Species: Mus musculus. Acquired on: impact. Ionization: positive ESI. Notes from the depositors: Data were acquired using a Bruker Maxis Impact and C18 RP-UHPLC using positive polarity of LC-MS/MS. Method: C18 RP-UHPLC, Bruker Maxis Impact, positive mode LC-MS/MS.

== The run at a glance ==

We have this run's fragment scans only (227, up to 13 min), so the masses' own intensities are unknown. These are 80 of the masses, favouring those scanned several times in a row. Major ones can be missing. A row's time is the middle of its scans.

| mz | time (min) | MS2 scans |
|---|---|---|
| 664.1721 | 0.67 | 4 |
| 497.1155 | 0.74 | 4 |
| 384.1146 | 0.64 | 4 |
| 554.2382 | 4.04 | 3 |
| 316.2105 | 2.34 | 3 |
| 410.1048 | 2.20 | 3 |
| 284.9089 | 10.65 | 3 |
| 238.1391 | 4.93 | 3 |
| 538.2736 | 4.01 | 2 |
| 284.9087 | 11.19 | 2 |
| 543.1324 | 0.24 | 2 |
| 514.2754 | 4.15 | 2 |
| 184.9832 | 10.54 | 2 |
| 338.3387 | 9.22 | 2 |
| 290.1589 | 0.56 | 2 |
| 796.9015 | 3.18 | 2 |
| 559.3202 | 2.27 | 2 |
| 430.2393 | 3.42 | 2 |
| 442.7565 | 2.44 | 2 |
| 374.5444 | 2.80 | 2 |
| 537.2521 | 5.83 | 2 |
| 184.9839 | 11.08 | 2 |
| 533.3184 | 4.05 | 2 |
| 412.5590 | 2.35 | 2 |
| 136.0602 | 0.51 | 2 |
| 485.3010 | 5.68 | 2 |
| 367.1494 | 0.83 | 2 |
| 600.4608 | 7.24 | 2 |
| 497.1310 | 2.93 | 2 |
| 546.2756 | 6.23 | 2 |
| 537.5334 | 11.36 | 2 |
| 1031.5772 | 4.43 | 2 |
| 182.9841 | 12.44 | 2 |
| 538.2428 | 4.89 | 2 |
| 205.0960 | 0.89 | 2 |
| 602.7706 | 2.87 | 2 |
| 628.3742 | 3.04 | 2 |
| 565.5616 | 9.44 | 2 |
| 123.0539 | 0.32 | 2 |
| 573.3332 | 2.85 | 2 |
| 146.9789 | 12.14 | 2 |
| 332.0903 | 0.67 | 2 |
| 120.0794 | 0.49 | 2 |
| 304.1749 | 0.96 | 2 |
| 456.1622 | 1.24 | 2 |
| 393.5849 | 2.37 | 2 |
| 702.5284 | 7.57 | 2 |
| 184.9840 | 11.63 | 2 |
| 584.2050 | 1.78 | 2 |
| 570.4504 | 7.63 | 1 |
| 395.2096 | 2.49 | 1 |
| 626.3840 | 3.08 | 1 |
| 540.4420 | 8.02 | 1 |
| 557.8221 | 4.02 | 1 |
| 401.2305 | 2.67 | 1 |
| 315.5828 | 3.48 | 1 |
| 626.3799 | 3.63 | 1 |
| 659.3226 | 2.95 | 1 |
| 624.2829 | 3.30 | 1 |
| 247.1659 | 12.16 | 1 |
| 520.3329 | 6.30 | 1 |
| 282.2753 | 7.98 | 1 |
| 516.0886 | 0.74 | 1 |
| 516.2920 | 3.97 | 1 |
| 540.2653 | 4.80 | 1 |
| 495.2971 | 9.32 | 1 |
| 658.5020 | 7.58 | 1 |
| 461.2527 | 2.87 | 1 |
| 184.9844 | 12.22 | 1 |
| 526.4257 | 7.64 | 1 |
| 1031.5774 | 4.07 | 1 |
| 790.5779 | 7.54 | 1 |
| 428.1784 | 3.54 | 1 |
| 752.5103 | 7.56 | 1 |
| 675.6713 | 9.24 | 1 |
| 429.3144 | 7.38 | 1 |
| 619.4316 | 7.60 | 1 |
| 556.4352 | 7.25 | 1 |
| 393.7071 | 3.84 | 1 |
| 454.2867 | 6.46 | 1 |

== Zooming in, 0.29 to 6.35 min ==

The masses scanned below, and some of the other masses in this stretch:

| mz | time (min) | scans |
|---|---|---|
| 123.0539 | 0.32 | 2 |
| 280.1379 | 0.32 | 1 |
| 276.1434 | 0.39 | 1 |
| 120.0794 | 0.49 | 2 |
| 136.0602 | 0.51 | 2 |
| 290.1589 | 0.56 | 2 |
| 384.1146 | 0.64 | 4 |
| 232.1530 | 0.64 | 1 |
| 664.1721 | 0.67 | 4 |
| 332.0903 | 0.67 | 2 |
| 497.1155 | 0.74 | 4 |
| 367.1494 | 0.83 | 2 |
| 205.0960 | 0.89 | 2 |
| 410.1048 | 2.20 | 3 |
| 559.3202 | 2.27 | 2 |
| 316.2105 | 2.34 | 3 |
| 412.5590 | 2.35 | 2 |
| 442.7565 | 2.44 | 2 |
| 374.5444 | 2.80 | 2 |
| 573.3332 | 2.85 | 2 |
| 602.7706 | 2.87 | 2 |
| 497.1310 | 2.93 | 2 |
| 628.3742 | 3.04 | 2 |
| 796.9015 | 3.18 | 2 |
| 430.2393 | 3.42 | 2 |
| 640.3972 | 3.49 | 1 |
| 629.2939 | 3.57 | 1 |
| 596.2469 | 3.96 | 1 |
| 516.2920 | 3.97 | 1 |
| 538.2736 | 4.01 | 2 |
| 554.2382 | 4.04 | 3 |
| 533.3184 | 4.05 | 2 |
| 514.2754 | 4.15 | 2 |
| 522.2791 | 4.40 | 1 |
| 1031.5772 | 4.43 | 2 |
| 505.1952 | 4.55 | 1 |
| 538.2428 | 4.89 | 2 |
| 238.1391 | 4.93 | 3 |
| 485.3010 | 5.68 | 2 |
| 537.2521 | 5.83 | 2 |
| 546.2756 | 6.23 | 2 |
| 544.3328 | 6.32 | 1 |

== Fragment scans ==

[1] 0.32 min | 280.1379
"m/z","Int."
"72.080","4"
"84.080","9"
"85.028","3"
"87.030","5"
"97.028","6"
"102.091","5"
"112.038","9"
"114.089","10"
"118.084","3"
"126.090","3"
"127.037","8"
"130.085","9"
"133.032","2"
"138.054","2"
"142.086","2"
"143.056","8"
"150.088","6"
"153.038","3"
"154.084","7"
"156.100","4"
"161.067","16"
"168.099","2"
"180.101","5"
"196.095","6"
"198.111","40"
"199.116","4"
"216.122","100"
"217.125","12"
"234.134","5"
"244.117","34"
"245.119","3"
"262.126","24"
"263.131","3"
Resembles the [M+H]+ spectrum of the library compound (CC(C)(C)C(N)C(=O)OCC(=O)C(O)C(O)C(O)CO, m/z 294.1547); the precursor differs by -CH2. That gives C11H21NO7 ([M+H]+). The formula is firmer than the structure.
Assigned peaks: 262.126 = C11H20NO6+ (H2O lost); 244.117 = C11H18NO5+ (2 H2O lost); 216.122 = C10H18NO4+ (CH2O2 + H2O lost); 198.111 = C10H16NO3+; 196.095 = C10H14NO3+; 168.099 = C9H14NO2+; 156.100 = C8H14NO2+; 130.085 = C6H12NO2+; 118.084 = C5H12NO2+; 114.089 = C6H12NO+; 102.091 = C5H12NO+; 97.028 = C5H5O2+; 85.028 = C4H5O2+; 84.080 = C5H10N+; 72.080 = C4H10N+

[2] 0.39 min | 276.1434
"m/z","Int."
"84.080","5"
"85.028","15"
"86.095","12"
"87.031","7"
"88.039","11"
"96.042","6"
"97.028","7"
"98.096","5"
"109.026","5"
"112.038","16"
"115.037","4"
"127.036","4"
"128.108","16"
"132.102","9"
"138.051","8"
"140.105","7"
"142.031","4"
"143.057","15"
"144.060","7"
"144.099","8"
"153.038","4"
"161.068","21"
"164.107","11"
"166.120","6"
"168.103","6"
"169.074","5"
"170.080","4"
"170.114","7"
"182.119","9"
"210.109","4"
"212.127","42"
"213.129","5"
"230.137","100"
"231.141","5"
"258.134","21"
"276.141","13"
The ion is C12H22NO6+. Likely class: Carboxylic acids and derivatives.
Assigned peaks: 276.141 = C12H22NO6+ (precursor); 258.134 = C12H20NO5+ (H2O lost); 230.137 = C11H20NO4+ (CH2O2 lost); 212.127 = C11H18NO3+ (CH2O2 + H2O lost); 170.080 = C8H12NO3+; 140.105 = C8H14NO+; 132.102 = C6H14NO2+; 115.037 = C5H7O3+; 112.038 = C5H6NO2+; 98.096 = C6H12N+; 97.028 = C5H5O2+; 88.039 = C3H6NO2+; 86.095 = C5H12N+; 85.028 = C4H5O2+; 84.080 = C5H10N+

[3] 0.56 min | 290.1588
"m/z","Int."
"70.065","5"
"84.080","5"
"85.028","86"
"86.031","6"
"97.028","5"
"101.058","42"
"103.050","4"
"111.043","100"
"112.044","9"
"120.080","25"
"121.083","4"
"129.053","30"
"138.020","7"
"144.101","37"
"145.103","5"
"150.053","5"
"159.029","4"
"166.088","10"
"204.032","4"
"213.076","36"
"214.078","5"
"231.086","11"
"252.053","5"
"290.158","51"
Fragments are those of a acylcarnitine. Mass fits CAR 6:1;O2, C13H23NO6, as [M+H]+. The places of the oxygens and of any double bond are not determined.
Assigned peaks: 290.158 = C13H24NO6+ (precursor); 231.086 = C10H15O6+ (C3H9N lost); 213.076 = C10H13O5+; 150.053 = C8H8NO2+; 144.101 = C7H14NO2+; 129.053 = C6H9O3+; 120.080 = C8H10N+; 111.043 = C6H7O2+; 101.058 = C5H9O2+; 97.028 = C5H5O2+; 85.028 = C4H5O2+; 84.080 = C5H10N+; 70.065 = C4H8N+

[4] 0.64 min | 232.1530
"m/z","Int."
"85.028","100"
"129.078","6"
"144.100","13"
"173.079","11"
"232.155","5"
The ion is C11H22NO4+. Likely class: Fatty Acyls.
Assigned peaks: 232.155 = C11H22NO4+ (precursor); 173.079 = C8H13O4+ (C3H9N lost); 144.100 = C7H14NO2+ (C4H8O2 lost); 85.028 = C4H5O2+

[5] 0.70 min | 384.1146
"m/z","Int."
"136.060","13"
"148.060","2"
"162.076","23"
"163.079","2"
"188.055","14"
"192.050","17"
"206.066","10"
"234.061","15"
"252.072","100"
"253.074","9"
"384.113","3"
Level 2: S-N6-succinyladenosine | C14H17N5O8 | [M+H]+ | OC(=O)CC(Nc1ncnc2c1ncn2C1OC(CO)C(O)C1O)C(=O)O. (Purine nucleosides).
Assigned peaks: 384.113 = C14H18N5O8+ (precursor); 252.072 = C9H10N5O4+ from *n1cnc2c(NC(CC(=O)O)C(=O)O)ncnc21; 234.061 = C9H8N5O3+; 192.050 = C7H6N5O2+

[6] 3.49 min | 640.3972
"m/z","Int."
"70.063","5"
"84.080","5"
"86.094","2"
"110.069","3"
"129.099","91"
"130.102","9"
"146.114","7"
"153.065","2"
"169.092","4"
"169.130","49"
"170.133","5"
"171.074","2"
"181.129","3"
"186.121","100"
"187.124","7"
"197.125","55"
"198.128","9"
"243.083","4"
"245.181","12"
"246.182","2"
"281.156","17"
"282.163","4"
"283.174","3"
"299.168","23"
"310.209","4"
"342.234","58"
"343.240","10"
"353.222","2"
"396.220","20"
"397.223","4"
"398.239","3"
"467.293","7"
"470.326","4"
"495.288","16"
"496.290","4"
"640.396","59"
Likely formula C30H53N7O8 ([M+H]+, ion C30H54N7O8+). This scan alone may not settle the call.
Assigned peaks: 640.396 = C30H54N7O8+ (precursor); 467.293 = C22H39N6O5+; 310.209 = C16H28N3O3+; 197.125 = C8H15N5O+•; 84.080 = C5H10N+

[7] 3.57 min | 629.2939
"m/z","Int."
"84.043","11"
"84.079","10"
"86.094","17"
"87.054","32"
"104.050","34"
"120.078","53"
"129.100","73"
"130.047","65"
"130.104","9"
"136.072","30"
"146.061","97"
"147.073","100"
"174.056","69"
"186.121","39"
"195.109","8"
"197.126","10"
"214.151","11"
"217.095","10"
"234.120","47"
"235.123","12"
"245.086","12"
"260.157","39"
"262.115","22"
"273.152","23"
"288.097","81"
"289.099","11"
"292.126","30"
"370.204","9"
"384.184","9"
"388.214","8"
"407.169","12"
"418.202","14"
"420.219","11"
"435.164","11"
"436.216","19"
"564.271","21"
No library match. Formula: undetermined. Low-mass fragments fit 87.054 C3H7N2O+, 84.079 C5H10N+.

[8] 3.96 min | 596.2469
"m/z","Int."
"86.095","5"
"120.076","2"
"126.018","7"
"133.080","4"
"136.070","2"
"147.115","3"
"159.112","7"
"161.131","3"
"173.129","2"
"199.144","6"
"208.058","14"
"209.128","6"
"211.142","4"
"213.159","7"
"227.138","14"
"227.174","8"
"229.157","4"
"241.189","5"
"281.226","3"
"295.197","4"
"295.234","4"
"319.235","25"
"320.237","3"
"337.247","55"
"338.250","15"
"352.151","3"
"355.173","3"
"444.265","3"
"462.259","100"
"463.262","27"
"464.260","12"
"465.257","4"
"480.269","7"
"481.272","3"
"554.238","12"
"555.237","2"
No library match. Formula: undetermined. Low-mass fragments fit 126.018 C5H4NO3+, 86.095 C5H12N+.

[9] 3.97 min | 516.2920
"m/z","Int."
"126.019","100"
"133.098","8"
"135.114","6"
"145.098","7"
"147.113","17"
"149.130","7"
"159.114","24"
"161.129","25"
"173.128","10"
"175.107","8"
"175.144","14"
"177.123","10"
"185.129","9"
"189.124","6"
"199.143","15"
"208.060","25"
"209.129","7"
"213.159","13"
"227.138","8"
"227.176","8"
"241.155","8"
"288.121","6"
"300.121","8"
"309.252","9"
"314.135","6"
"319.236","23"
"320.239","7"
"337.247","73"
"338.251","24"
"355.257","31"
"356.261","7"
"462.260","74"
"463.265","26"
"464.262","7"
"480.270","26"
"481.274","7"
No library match. Formula candidates: C27H43NNaO7+, score 0.12. Low-mass fragments fit 126.019 C5H4NO3+.

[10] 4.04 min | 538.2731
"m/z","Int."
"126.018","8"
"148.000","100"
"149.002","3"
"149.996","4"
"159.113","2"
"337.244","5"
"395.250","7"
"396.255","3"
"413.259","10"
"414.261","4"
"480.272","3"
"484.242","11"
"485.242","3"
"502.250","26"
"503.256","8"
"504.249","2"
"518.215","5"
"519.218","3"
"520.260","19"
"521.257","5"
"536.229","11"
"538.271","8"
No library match. Formula: undetermined. Losses from the precursor: H2O to 520.260, 2 H2O to 502.250. Low-mass fragments fit 126.018 C5H4NO3+.

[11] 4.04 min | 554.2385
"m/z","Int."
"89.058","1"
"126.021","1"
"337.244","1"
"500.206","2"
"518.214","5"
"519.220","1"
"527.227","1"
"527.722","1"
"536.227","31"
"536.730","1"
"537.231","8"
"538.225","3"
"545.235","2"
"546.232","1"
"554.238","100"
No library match. Formula: undetermined. Losses from the precursor: H2O to 536.227, 2 H2O to 518.214.

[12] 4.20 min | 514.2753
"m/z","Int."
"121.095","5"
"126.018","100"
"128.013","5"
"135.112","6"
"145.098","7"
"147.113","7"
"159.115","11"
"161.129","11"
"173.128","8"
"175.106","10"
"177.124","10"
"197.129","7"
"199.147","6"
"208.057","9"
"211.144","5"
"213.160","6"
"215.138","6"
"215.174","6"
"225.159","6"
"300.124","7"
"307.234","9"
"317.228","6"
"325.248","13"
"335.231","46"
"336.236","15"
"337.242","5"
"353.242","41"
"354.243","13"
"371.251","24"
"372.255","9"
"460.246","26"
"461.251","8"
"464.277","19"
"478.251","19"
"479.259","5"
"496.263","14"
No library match. Formula: undetermined. Losses from the precursor: H2O to 496.263, 2 H2O to 478.251. Low-mass fragments fit 126.018 C5H4NO3+.

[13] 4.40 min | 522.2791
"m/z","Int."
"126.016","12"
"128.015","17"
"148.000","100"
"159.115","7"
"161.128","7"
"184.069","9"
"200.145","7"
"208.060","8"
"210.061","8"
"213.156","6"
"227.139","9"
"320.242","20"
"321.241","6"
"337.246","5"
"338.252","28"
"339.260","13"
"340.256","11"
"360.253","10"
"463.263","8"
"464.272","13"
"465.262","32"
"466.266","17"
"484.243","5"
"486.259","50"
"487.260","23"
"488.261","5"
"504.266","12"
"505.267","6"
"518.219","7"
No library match. Formula: undetermined. Losses from the precursor: H2O to 504.266. Low-mass fragments fit 159.115 C12H15+.

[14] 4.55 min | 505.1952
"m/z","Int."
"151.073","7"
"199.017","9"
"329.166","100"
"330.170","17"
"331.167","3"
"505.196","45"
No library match. Formula candidates: C26H30N2NaO7+, score 0.10.

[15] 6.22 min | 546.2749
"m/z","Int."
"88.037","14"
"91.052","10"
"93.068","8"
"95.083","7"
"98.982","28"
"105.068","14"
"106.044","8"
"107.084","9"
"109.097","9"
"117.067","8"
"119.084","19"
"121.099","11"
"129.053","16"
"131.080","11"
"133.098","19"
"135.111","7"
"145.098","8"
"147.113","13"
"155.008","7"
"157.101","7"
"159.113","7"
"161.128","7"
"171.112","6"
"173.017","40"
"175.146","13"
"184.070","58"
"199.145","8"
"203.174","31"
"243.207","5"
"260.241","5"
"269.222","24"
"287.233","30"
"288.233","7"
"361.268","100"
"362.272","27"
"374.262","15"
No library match. Formula: undetermined. Low-mass fragments fit 157.101 C12H13+, 135.111 C5H15N2O2+.

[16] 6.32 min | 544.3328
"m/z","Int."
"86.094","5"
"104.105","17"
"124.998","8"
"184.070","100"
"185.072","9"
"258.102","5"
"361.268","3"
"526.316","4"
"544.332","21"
Best ion formula, uncertain: C28H49NO7P+. What was isolated is the M+2 isotope of that ion.

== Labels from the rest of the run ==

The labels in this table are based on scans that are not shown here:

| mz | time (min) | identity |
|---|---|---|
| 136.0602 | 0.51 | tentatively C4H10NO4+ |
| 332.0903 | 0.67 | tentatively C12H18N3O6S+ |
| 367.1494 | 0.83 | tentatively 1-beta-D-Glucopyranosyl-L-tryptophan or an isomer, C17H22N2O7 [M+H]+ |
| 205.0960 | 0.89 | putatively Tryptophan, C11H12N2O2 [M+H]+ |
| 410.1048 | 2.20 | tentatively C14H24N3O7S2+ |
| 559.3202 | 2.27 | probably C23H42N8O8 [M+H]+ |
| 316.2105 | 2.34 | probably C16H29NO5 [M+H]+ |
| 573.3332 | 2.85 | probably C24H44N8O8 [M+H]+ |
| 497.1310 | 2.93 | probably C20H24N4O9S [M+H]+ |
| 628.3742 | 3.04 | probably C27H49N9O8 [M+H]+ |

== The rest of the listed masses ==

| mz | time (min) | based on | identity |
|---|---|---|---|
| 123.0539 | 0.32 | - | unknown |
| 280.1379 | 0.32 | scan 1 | probably C11H21NO7 [M+H]+ |
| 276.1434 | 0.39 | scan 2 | C12H22NO6+ |
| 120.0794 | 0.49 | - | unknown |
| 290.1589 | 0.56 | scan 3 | CAR 6:1;O2, C13H23NO6 [M+H]+ |
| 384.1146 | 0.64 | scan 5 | putatively S-N6-succinyladenosine, C14H17N5O8 [M+H]+ |
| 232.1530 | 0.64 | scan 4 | C11H22NO4+ |
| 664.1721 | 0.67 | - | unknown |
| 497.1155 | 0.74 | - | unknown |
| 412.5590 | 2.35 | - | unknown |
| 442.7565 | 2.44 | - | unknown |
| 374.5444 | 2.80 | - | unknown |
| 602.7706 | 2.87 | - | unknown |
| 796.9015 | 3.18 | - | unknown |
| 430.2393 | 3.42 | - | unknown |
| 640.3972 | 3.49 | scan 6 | probably C30H53N7O8 [M+H]+ |
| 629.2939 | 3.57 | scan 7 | unknown |
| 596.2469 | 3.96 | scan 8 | unknown |
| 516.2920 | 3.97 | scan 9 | unknown |
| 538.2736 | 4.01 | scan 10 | unknown |
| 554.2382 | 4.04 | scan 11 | unknown |
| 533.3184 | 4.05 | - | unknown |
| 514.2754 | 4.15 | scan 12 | unknown |
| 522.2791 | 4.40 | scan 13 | unknown |
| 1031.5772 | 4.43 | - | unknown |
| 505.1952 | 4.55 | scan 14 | unknown |
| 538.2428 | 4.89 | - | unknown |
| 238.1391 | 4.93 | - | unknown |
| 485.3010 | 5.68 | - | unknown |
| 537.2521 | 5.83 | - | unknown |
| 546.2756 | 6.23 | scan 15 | unknown |
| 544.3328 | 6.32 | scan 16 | perhaps an isotope peak of C28H49NO7P+ |